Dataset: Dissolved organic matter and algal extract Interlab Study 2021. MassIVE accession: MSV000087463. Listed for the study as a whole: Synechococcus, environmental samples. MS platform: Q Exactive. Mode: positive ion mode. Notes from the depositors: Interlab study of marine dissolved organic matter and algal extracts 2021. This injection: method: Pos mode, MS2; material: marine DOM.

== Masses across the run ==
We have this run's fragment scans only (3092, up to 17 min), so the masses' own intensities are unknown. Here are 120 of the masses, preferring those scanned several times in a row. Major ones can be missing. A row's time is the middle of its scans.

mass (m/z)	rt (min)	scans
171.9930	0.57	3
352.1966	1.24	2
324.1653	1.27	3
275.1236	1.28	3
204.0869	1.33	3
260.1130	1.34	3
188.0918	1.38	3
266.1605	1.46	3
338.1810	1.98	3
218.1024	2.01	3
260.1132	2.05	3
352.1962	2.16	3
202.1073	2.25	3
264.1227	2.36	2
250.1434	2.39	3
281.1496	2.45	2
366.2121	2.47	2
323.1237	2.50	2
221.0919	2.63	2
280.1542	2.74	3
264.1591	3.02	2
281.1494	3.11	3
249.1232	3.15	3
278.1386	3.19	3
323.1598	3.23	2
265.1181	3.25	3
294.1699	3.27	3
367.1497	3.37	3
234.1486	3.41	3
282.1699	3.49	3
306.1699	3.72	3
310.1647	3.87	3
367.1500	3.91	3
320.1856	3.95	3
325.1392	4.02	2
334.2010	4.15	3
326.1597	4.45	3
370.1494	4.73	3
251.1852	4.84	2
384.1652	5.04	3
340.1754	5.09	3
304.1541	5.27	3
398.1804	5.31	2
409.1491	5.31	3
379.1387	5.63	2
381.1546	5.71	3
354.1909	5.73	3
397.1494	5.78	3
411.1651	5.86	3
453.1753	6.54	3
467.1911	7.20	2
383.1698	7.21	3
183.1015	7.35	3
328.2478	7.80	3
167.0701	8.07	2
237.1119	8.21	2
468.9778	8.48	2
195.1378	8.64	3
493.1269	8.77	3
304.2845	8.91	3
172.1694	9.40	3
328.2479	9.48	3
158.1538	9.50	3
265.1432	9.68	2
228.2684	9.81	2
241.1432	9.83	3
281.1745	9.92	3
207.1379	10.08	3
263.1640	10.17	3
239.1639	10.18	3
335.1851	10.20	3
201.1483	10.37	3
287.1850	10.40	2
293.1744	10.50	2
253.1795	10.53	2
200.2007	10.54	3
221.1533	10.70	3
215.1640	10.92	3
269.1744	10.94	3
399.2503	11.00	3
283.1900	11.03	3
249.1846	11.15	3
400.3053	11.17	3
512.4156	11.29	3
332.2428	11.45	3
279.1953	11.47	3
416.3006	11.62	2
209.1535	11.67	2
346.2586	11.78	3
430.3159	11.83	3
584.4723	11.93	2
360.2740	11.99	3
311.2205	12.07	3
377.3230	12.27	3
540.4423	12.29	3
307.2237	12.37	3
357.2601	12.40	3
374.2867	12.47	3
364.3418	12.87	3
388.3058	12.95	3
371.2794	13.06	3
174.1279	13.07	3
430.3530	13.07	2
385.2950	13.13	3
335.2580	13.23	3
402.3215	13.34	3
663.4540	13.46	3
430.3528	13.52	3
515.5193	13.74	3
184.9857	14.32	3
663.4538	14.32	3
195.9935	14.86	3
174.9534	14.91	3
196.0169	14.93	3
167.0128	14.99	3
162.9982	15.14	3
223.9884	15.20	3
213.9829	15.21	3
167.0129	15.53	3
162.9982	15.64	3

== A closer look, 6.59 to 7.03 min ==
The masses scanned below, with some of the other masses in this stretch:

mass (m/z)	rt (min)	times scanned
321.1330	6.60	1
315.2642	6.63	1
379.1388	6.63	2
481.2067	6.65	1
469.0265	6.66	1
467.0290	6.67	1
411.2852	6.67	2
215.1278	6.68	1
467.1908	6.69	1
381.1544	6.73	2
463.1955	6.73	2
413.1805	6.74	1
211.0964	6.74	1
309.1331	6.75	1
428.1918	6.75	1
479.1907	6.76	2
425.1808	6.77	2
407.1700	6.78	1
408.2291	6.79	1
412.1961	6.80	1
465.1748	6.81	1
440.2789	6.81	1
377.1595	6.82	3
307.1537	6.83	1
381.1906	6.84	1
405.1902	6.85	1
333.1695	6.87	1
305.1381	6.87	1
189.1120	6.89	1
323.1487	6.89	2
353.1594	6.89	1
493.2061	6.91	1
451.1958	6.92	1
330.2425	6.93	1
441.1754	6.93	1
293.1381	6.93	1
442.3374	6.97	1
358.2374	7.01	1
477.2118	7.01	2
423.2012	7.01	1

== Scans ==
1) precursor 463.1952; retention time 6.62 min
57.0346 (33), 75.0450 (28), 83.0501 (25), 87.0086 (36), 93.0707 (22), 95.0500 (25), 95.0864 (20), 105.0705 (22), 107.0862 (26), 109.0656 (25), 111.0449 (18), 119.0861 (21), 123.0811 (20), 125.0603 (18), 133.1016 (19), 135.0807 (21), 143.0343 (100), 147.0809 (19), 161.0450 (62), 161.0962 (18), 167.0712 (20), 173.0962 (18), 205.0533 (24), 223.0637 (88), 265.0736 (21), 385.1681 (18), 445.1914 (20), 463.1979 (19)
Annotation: The ion is C24H31O9+. This scan alone may not settle the call. (p = 0.91).
Annotated peaks:
- 463.1979 C24H31O9+ (precursor)
- 173.0962 C12H13O+
- 167.0712 C9H11O3+
- 161.0962 C11H13O+
- 161.0450 C6H9O5+
- 147.0809 C10H11O+
- 143.0343 C6H7O4+
- 125.0603 C7H9O2+
- 119.0861 C9H11+
- 111.0449 C6H7O2+
- 109.0656 C7H9O+
- 107.0862 C8H11+
- 105.0705 C8H9+
- 95.0864 C7H11+
- 95.0500 C6H7O+
- 93.0707 C7H9+
- 87.0086 C3H3O3+
- 83.0501 C5H7O+
- 75.0450 C3H7O2+
- 57.0346 C3H5O+

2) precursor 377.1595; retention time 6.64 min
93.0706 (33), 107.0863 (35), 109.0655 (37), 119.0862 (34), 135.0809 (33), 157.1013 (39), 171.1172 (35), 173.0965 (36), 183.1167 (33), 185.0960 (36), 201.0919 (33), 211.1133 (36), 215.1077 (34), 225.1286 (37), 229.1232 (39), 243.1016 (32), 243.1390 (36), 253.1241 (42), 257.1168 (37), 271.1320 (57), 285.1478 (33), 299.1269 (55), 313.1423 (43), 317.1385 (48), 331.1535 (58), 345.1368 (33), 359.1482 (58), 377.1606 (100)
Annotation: The ion is C20H25O7+. (p = 1.00).
Annotated peaks:
- 377.1606 C20H25O7+ (precursor)
- 317.1385 C18H21O5+
- 253.1241 C17H17O2+
- 243.1390 C16H19O2+
- 229.1232 C15H17O2+
- 225.1286 C16H17O+
- 215.1077 C14H15O2+
- 211.1133 C15H15O+
- 201.0919 C13H13O2+
- 185.0960 C13H13O+
- 173.0965 C12H13O+
- 171.1172 C13H15+
- 157.1013 C12H13+
- 119.0862 C9H11+
- 109.0655 C7H9O+
- 107.0863 C8H11+
- 93.0706 C7H9+

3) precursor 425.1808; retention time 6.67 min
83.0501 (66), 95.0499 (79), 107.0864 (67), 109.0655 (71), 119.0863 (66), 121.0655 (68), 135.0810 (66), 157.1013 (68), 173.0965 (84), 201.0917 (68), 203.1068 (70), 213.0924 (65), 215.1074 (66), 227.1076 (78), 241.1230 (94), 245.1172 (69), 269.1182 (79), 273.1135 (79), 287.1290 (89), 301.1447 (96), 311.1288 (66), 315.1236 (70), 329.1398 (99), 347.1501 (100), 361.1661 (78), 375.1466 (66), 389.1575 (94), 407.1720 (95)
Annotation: The ion is C21H29O9+. (p = 1.00).
Annotated peaks:
- 407.1720 C21H27O8+
- 375.1466 C20H23O7+
- 361.1661 C20H25O6+
- 347.1501 C19H23O6+
- 329.1398 C19H21O5+
- 315.1236 C18H19O5+
- 311.1288 C19H19O4+
- 301.1447 C18H21O4+
- 287.1290 C17H19O4+
- 273.1135 C16H17O4+
- 241.1230 C16H17O2+
- 227.1076 C15H15O2+
- 215.1074 C14H15O2+
- 213.0924 C14H13O2+
- 203.1068 C13H15O2+
- 201.0917 C13H13O2+
- 173.0965 C12H13O+
- 157.1013 C12H13+
- 121.0655 C8H9O+
- 119.0863 C9H11+
- 109.0655 C7H9O+
- 107.0864 C8H11+
- 95.0499 C6H7O+
- 83.0501 C5H7O+

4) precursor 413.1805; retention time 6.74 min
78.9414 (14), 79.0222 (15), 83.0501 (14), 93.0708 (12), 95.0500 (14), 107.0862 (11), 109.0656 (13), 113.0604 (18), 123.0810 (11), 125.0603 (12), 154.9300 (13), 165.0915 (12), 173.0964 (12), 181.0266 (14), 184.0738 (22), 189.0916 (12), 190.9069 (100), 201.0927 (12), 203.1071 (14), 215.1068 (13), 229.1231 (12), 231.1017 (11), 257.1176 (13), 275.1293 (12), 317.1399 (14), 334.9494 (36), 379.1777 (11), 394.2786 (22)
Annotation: Ion C20H29O9+, likely [M+H]+ of C20H28O9; structure open. (p = 0.98).
Annotated peaks:
- 317.1399 C18H21O5+
- 275.1293 C16H19O4+
- 231.1017 C14H15O3+
- 229.1231 C15H17O2+
- 215.1068 C14H15O2+
- 203.1071 C13H15O2+
- 201.0927 C13H13O2+
- 189.0916 C12H13O2+
- 173.0964 C12H13O+
- 165.0915 C10H13O2+
- 125.0603 C7H9O2+
- 113.0604 C6H9O2+
- 109.0656 C7H9O+
- 107.0862 C8H11+
- 95.0500 C6H7O+
- 93.0708 C7H9+
- 83.0501 C5H7O+

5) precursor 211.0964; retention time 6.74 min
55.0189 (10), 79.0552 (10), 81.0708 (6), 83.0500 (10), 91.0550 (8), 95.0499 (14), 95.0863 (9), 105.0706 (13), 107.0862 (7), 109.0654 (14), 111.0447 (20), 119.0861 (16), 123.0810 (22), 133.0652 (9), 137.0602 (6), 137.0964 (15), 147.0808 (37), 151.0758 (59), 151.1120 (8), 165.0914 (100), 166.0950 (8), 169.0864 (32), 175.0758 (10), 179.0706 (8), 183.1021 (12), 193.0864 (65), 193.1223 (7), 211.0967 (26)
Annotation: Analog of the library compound (CC(C(=O)O)=C1CCC2(C)CCC(=O)C(C)C2C1=O); mass difference -54.0470, -C4H6. (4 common, 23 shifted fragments) Formula C11H14O4, [M+H]+. The scaffold is a hypothesis.
Annotated peaks:
- 211.0967 C11H15O4+ (precursor)
- 193.0864 C11H13O3+
- 183.1021 C10H15O3+
- 175.0758 C11H11O2+
- 165.0914 C10H13O2+
- 151.0758 C9H11O2+
- 147.0808 C10H11O+
- 137.0964 C9H13O+
- 137.0602 C8H9O2+
- 119.0861 C9H11+
- 109.0654 C7H9O+
- 107.0862 C8H11+
- 105.0706 C8H9+
- 95.0863 C7H11+
- 95.0499 C6H7O+
- 91.0550 C7H7+
- 83.0500 C5H7O+
- 81.0708 C6H9+
- 79.0552 C6H7+
- 55.0189 C3H3O+

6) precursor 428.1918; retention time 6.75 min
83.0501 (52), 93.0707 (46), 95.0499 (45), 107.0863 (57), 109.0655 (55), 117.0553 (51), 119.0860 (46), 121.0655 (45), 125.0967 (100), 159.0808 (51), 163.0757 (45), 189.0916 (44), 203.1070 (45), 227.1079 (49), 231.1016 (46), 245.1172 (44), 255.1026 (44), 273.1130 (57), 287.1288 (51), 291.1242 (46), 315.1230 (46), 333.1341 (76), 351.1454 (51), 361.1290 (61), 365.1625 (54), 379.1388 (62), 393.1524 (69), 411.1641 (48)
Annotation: Probably not a sample metabolite as such: calcium adduct ion, CaC14H34N3O9+. (p = 0.55)

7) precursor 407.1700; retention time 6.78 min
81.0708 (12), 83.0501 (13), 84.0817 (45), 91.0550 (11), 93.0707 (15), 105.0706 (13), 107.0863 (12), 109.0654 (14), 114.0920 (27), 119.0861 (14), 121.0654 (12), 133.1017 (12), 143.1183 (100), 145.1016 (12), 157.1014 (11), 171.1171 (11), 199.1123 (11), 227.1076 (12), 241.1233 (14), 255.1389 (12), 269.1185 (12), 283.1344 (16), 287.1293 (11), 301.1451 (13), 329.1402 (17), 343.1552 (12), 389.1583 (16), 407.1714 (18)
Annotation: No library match. Candidate ion formulas, none certain: C22H23N4O4+ 0.13. Neutral losses: CH2O2 + H2O to 343.1552, C6H12O6 to 227.1076. By mass alone: 171.1171 C13H15+, 157.1014 C12H13+, 143.1183 C7H15N2O+, 121.0654 C8H9O+, 119.0861 C9H11+, 114.0920 C6H12NO+, 109.0654 C7H9O+, 107.0863 C8H11+, 105.0706 C8H9+, 93.0707 C7H9+, 91.0550 C7H7+, 84.0817 C5H10N+, 83.0501 C5H7O+, 81.0708 C6H9+.

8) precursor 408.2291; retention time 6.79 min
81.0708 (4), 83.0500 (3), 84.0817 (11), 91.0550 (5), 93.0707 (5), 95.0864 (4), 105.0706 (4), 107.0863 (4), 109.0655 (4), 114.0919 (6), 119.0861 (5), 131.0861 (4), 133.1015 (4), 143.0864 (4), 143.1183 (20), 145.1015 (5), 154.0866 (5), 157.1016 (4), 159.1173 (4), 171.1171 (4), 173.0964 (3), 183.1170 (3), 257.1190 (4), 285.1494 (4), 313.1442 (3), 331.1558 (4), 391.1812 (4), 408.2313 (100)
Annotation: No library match. Formula: undetermined. By mass alone: 171.1171 C13H15+, 159.1173 C12H15+, 157.1016 C12H13+, 143.1183 C7H15N2O+, 143.0864 C11H11+, 131.0861 C10H11+, 119.0861 C9H11+, 114.0919 C6H12NO+, 109.0655 C7H9O+, 107.0863 C8H11+, 105.0706 C8H9+, 95.0864 C7H11+, 93.0707 C7H9+, 91.0550 C7H7+, 84.0817 C5H10N+, 83.0500 C5H7O+, 81.0708 C6H9+.

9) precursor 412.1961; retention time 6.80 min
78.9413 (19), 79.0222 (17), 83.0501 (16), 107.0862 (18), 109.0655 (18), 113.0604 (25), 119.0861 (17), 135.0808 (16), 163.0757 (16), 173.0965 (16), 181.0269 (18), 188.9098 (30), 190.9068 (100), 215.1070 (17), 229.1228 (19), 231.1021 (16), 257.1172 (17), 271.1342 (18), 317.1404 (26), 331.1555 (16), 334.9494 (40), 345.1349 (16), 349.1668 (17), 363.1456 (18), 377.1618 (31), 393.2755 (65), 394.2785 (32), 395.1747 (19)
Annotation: Ion C20H30NO8+, likely [M+NH4]+ of C20H26O8; structure open. (p = 0.99).
Annotated peaks:
- 377.1618 C20H25O7+
- 363.1456 C19H23O7+
- 349.1668 C19H25O6+
- 345.1349 C19H21O6+
- 331.1555 C19H23O5+
- 317.1404 C18H21O5+
- 271.1342 C17H19O3+
- 231.1021 C14H15O3+
- 229.1228 C15H17O2+
- 215.1070 C14H15O2+
- 173.0965 C12H13O+
- 163.0757 C10H11O2+
- 119.0861 C9H11+
- 113.0604 C6H9O2+
- 109.0655 C7H9O+
- 107.0862 C8H11+
- 83.0501 C5H7O+

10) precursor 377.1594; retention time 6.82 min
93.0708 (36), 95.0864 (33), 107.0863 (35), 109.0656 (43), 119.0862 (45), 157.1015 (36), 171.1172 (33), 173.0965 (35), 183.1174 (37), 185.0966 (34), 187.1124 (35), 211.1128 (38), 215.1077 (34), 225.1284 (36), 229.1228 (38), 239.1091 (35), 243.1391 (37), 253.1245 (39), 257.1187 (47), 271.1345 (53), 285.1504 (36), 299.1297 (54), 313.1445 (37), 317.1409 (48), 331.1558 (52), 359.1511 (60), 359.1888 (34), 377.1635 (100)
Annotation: The ion is C20H25O7+. (p = 1.00).
Annotated peaks:
- 377.1635 C20H25O7+ (precursor)
- 359.1511 C20H23O6+
- 331.1558 C19H23O5+
- 317.1409 C18H21O5+
- 313.1445 C19H21O4+
- 299.1297 C18H19O4+
- 285.1504 C18H21O3+
- 271.1345 C17H19O3+
- 257.1187 C16H17O3+
- 253.1245 C17H17O2+
- 243.1391 C16H19O2+
- 229.1228 C15H17O2+
- 225.1284 C16H17O+
- 215.1077 C14H15O2+
- 211.1128 C15H15O+
- 187.1124 C13H15O+
- 185.0966 C13H13O+
- 183.1174 C14H15+
- 173.0965 C12H13O+
- 171.1172 C13H15+
- 157.1015 C12H13+
- 119.0862 C9H11+
- 109.0656 C7H9O+
- 107.0863 C8H11+
- 95.0864 C7H11+
- 93.0708 C7H9+

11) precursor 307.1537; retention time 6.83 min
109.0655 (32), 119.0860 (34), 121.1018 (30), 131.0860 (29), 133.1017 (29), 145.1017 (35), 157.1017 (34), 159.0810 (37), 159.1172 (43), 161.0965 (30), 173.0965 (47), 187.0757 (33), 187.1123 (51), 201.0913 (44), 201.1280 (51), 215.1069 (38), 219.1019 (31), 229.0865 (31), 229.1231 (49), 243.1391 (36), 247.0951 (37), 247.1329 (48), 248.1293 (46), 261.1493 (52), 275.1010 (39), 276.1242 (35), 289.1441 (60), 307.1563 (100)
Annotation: The ion is C17H23O5+. (p = 1.00).
Annotated peaks:
- 307.1563 C17H23O5+ (precursor)
- 289.1441 C17H21O4+
- 261.1493 C16H21O3+
- 243.1391 C16H19O2+
- 229.1231 C15H17O2+
- 229.0865 C14H13O3+
- 219.1019 C13H15O3+
- 215.1069 C14H15O2+
- 201.1280 C14H17O+
- 201.0913 C13H13O2+
- 187.1123 C13H15O+
- 187.0757 C12H11O2+
- 173.0965 C12H13O+
- 161.0965 C11H13O+
- 159.1172 C12H15+
- 159.0810 C11H11O+
- 157.1017 C12H13+
- 131.0860 C10H11+
- 119.0860 C9H11+
- 109.0655 C7H9O+

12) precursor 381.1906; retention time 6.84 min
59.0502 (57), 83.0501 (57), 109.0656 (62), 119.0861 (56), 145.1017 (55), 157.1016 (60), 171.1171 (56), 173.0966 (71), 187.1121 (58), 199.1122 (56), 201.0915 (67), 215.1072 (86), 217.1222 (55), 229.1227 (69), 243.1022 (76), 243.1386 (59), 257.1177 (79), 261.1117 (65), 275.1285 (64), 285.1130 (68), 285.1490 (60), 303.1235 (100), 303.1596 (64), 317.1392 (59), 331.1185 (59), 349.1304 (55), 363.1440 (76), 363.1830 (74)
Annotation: Ion C20H29O7+, likely [M+H]+ of C20H28O7; structure open. (p = 0.88).
Annotated peaks:
- 363.1830 C20H27O6+
- 317.1392 C18H21O5+
- 303.1596 C18H23O4+
- 303.1235 C17H19O5+
- 285.1490 C18H21O3+
- 285.1130 C17H17O4+
- 275.1285 C16H19O4+
- 243.1386 C16H19O2+
- 229.1227 C15H17O2+
- 215.1072 C14H15O2+
- 201.0915 C13H13O2+
- 199.1122 C14H15O+
- 187.1121 C13H15O+
- 173.0966 C12H13O+
- 171.1171 C13H15+
- 157.1016 C12H13+
- 119.0861 C9H11+
- 109.0656 C7H9O+
- 83.0501 C5H7O+
- 59.0502 C3H7O+

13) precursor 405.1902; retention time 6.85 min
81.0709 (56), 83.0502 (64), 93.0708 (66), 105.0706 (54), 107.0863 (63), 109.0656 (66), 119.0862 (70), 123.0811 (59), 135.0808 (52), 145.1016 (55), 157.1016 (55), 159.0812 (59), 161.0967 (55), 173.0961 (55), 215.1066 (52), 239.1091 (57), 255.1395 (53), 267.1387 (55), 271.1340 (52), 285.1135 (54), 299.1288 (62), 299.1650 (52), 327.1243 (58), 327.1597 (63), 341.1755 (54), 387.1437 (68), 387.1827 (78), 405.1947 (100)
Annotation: The ion is C22H29O7+. (p = 0.99).
Annotated peaks:
- 405.1947 C22H29O7+ (precursor)
- 387.1827 C22H27O6+
- 341.1755 C21H25O4+
- 327.1597 C20H23O4+
- 327.1243 C19H19O5+
- 299.1650 C19H23O3+
- 299.1288 C18H19O4+
- 285.1135 C17H17O4+
- 271.1340 C17H19O3+
- 267.1387 C18H19O2+
- 255.1395 C17H19O2+
- 173.0961 C12H13O+
- 161.0967 C11H13O+
- 159.0812 C11H11O+
- 157.1016 C12H13+
- 119.0862 C9H11+
- 109.0656 C7H9O+
- 107.0863 C8H11+
- 105.0706 C8H9+
- 93.0708 C7H9+
- 83.0502 C5H7O+
- 81.0709 C6H9+

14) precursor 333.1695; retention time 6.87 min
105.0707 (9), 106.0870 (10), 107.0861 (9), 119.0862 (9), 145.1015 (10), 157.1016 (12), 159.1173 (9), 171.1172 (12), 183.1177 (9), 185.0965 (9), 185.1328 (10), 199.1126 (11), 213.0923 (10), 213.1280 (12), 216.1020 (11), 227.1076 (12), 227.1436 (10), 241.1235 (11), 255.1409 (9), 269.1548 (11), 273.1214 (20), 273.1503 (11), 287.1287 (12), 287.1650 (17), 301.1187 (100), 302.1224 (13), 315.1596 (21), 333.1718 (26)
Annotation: The ion is C19H25O5+. (p = 0.99).
Annotated peaks:
- 333.1718 C19H25O5+ (precursor)
- 315.1596 C19H23O4+
- 287.1650 C18H23O3+
- 287.1287 C17H19O4+
- 273.1503 C17H21O3+
- 269.1548 C18H21O2+
- 241.1235 C16H17O2+
- 227.1436 C16H19O+
- 227.1076 C15H15O2+
- 213.1280 C15H17O+
- 213.0923 C14H13O2+
- 199.1126 C14H15O+
- 185.1328 C14H17+
- 185.0965 C13H13O+
- 183.1177 C14H15+
- 171.1172 C13H15+
- 159.1173 C12H15+
- 157.1016 C12H13+
- 119.0862 C9H11+
- 107.0861 C8H11+
- 105.0707 C8H9+

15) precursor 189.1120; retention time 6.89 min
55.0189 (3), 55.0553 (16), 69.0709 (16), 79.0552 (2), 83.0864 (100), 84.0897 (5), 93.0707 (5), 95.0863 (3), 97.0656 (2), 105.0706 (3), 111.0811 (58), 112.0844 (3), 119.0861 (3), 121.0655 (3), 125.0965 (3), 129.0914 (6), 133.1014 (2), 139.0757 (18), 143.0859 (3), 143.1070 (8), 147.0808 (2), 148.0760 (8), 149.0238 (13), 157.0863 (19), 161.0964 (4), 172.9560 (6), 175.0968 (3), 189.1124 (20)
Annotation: Ion C9H17O4+, likely [M+H]+ of C9H16O4; structure open. (p = 0.97).
Annotated peaks:
- 189.1124 C9H17O4+ (precursor)
- 157.0863 C8H13O3+
- 143.1070 C8H15O2+
- 139.0757 C8H11O2+
- 129.0914 C7H13O2+
- 111.0811 C7H11O+
- 93.0707 C7H9+
- 83.0864 C6H11+
- 69.0709 C5H9+
- 55.0553 C4H7+
Ranked candidates for C9H16O4 [M+H]+:
- Suberic acid monomethyl ester, COC(=O)CCCCCCC(=O)O 0.08
- Azelaic acid, O=C(O)CCCCCCCC(=O)O 0.04
- something else 0.88

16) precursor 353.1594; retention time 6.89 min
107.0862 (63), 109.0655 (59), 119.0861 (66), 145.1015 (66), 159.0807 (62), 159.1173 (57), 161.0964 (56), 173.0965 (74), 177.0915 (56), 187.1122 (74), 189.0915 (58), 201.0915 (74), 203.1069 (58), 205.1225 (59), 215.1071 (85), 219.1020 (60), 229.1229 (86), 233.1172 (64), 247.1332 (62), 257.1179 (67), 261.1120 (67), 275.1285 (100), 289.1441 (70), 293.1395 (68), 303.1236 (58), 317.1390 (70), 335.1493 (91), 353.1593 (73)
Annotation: Ion C18H25O7+, likely [M+H]+ of C18H24O7; structure open. (p = 0.88).
Annotated peaks:
- 353.1593 C18H25O7+ (precursor)
- 335.1493 C18H23O6+
- 317.1390 C18H21O5+
- 303.1236 C17H19O5+
- 293.1395 C16H21O5+
- 289.1441 C17H21O4+
- 275.1285 C16H19O4+
- 257.1179 C16H17O3+
- 247.1332 C15H19O3+
- 229.1229 C15H17O2+
- 219.1020 C13H15O3+
- 215.1071 C14H15O2+
- 205.1225 C13H17O2+
- 203.1069 C13H15O2+
- 201.0915 C13H13O2+
- 189.0915 C12H13O2+
- 187.1122 C13H15O+
- 177.0915 C11H13O2+
- 173.0965 C12H13O+
- 161.0964 C11H13O+
- 159.1173 C12H15+
- 159.0807 C11H11O+
- 119.0861 C9H11+
- 109.0655 C7H9O+
- 107.0862 C8H11+

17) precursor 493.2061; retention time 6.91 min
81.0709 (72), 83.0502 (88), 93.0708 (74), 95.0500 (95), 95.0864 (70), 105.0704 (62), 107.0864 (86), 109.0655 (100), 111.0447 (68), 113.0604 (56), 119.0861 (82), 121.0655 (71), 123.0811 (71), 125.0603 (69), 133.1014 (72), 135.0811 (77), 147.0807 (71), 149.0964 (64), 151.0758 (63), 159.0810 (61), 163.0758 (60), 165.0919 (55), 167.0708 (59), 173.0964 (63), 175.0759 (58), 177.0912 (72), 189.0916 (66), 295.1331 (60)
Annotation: Ion C25H33O10+, likely [M+H]+ of C25H32O10; structure open. (p = 0.80).
Annotated peaks:
- 295.1331 C19H19O3+
- 189.0916 C12H13O2+
- 177.0912 C11H13O2+
- 175.0759 C11H11O2+
- 173.0964 C12H13O+
- 167.0708 C9H11O3+
- 165.0919 C10H13O2+
- 163.0758 C10H11O2+
- 159.0810 C11H11O+
- 151.0758 C9H11O2+
- 149.0964 C10H13O+
- 147.0807 C10H11O+
- 125.0603 C7H9O2+
- 121.0655 C8H9O+
- 119.0861 C9H11+
- 113.0604 C6H9O2+
- 111.0447 C6H7O2+
- 109.0655 C7H9O+
- 107.0864 C8H11+
- 105.0704 C8H9+
- 95.0864 C7H11+
- 95.0500 C6H7O+
- 93.0708 C7H9+
- 83.0502 C5H7O+
- 81.0709 C6H9+

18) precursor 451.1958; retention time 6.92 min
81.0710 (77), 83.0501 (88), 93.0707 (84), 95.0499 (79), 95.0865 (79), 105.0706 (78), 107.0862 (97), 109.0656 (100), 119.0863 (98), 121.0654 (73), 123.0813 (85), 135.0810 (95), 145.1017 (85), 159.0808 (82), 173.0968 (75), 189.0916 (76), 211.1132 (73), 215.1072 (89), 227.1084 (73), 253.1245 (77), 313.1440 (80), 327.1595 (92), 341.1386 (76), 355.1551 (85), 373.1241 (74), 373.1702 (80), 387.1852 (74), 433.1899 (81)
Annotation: The ion is C23H31O9+. (p = 1.00).
Annotated peaks:
- 355.1551 C21H23O5+
- 341.1386 C20H21O5+
- 327.1595 C20H23O4+
- 313.1440 C19H21O4+
- 253.1245 C17H17O2+
- 227.1084 C15H15O2+
- 215.1072 C14H15O2+
- 211.1132 C15H15O+
- 189.0916 C12H13O2+
- 173.0968 C12H13O+
- 159.0808 C11H11O+
- 121.0654 C8H9O+
- 119.0863 C9H11+
- 109.0656 C7H9O+
- 107.0862 C8H11+
- 105.0706 C8H9+
- 95.0865 C7H11+
- 95.0499 C6H7O+
- 93.0707 C7H9+
- 83.0501 C5H7O+
- 81.0710 C6H9+

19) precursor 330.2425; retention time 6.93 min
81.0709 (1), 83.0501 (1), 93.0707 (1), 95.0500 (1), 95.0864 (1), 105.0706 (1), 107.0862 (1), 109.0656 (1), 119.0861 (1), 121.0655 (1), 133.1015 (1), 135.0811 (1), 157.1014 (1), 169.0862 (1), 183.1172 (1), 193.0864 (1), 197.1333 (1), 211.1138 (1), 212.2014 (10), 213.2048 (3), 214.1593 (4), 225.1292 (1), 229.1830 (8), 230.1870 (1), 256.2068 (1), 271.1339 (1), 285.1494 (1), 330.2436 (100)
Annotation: Ion C21H32NO2+, likely [M+H]+ of C21H31NO2; structure open. (p = 0.85).
Annotated peaks:
- 330.2436 C21H32NO2+ (precursor)
- 256.2068 C18H26N+
- 229.1830 C16H23N+•
- 214.1593 C15H20N+
- 212.2014 C13H26NO+
- 197.1333 C15H17+
- 183.1172 C14H15+
- 157.1014 C12H13+
- 121.0655 C8H9O+
- 119.0861 C9H11+
- 109.0656 C7H9O+
- 107.0862 C8H11+
- 105.0706 C8H9+
- 95.0864 C7H11+
- 95.0500 C6H7O+
- 93.0707 C7H9+
- 83.0501 C5H7O+
- 81.0709 C6H9+

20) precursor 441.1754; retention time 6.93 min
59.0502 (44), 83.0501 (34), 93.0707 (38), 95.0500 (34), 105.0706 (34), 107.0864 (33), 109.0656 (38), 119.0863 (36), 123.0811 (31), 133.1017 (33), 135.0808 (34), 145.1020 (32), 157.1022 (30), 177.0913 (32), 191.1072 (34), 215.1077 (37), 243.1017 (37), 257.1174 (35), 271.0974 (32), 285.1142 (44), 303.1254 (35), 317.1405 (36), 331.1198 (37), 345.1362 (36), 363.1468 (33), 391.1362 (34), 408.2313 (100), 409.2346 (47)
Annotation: Ion C21H29O10+, likely [M+H]+ of C21H28O10; structure open. (p = 0.92).
Annotated peaks:
- 363.1468 C19H23O7+
- 345.1362 C19H21O6+
- 331.1198 C18H19O6+
- 317.1405 C18H21O5+
- 303.1254 C17H19O5+
- 257.1174 C16H17O3+
- 243.1017 C15H15O3+
- 215.1077 C14H15O2+
- 191.1072 C12H15O2+
- 177.0913 C11H13O2+
- 157.1022 C12H13+
- 119.0863 C9H11+
- 109.0656 C7H9O+
- 107.0864 C8H11+
- 105.0706 C8H9+
- 95.0500 C6H7O+
- 93.0707 C7H9+
- 83.0501 C5H7O+
- 59.0502 C3H7O+

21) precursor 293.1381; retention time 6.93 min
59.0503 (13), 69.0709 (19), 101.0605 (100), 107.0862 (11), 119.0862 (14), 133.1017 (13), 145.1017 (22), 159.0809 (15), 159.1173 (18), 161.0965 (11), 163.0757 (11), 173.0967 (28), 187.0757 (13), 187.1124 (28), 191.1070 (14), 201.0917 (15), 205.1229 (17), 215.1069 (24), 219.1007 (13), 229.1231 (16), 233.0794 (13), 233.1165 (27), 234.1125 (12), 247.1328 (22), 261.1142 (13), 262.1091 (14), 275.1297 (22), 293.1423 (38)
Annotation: The ion is C16H21O5+. (p = 1.00).
Annotated peaks:
- 293.1423 C16H21O5+ (precursor)
- 275.1297 C16H19O4+
- 261.1142 C15H17O4+
- 229.1231 C15H17O2+
- 215.1069 C14H15O2+
- 205.1229 C13H17O2+
- 201.0917 C13H13O2+
- 191.1070 C12H15O2+
- 187.1124 C13H15O+
- 187.0757 C12H11O2+
- 173.0967 C12H13O+
- 163.0757 C10H11O2+
- 161.0965 C11H13O+
- 159.1173 C12H15+
- 159.0809 C11H11O+
- 119.0862 C9H11+
- 107.0862 C8H11+
- 101.0605 C5H9O2+
- 69.0709 C5H9+
- 59.0503 C3H7O+

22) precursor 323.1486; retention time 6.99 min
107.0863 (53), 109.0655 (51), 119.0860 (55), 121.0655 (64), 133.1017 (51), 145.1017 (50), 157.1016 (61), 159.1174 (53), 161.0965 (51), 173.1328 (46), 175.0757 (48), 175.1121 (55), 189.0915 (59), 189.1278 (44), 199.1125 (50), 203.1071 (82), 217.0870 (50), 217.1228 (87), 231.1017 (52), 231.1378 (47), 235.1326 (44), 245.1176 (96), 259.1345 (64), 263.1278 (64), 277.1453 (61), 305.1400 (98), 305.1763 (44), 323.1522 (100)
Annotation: Ion C17H23O6+, likely [M+H]+ of C17H22O6; structure open. (p = 0.90).
Annotated peaks:
- 323.1522 C17H23O6+ (precursor)
- 305.1400 C17H21O5+
- 277.1453 C16H21O4+
- 259.1345 C16H19O3+
- 245.1176 C15H17O3+
- 217.1228 C14H17O2+
- 217.0870 C13H13O3+
- 203.1071 C13H15O2+
- 199.1125 C14H15O+
- 189.1278 C13H17O+
- 189.0915 C12H13O2+
- 175.1121 C12H15O+
- 175.0757 C11H11O2+
- 173.1328 C13H17+
- 161.0965 C11H13O+
- 159.1174 C12H15+
- 157.1016 C12H13+
- 121.0655 C8H9O+
- 119.0860 C9H11+
- 109.0655 C7H9O+
- 107.0863 C8H11+

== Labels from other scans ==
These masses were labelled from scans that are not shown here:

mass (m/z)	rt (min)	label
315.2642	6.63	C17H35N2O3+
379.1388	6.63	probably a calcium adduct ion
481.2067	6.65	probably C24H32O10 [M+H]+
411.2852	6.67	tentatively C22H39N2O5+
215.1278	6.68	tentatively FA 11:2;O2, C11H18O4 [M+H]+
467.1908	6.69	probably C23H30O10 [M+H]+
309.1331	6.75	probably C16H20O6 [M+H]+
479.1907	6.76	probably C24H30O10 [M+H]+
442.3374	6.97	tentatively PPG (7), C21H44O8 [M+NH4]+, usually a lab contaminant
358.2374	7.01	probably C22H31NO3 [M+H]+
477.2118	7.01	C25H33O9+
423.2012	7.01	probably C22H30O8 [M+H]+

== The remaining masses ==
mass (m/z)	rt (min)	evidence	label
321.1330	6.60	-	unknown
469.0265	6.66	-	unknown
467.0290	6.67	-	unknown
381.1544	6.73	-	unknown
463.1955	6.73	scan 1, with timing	probably [M+H-H2O]+ of the molecule that gives 481.2067 (C24H32O10)
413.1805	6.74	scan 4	probably C20H28O9 [M+H]+
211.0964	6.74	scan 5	probably C11H14O4 [M+H]+
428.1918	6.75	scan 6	probably a calcium adduct ion
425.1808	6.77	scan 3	C21H29O9+
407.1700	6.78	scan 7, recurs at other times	unknown (perhaps background, or a peak's tail)
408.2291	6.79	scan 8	unknown
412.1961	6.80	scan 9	probably C20H26O8 [M+NH4]+
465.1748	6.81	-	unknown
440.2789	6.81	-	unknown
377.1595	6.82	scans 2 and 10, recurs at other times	C20H25O7+ (perhaps background, or a peak's tail)
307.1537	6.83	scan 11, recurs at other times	C17H23O5+ (perhaps background, or a peak's tail)
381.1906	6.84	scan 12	probably C20H28O7 [M+H]+
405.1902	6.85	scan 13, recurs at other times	C22H29O7+ (perhaps background, or a peak's tail)
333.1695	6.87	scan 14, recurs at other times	C19H25O5+ (perhaps background, or a peak's tail)
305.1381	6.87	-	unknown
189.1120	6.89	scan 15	probably C9H16O4 [M+H]+
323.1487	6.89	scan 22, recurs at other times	probably C17H22O6 [M+H]+ (perhaps background, or a peak's tail)
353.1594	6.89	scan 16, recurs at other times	probably C18H24O7 [M+H]+ (perhaps background, or a peak's tail)
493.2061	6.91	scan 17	probably C25H32O10 [M+H]+
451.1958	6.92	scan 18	C23H31O9+
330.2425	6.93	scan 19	probably C21H31NO2 [M+H]+
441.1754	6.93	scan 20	probably C21H28O10 [M+H]+
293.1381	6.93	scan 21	C16H21O5+

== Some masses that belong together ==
- At 6.65 min, 2 masses probably come from one molecule, C24H32O10: 481.2067 [M+H]+ and 463.1955 [M+H-H2O]+.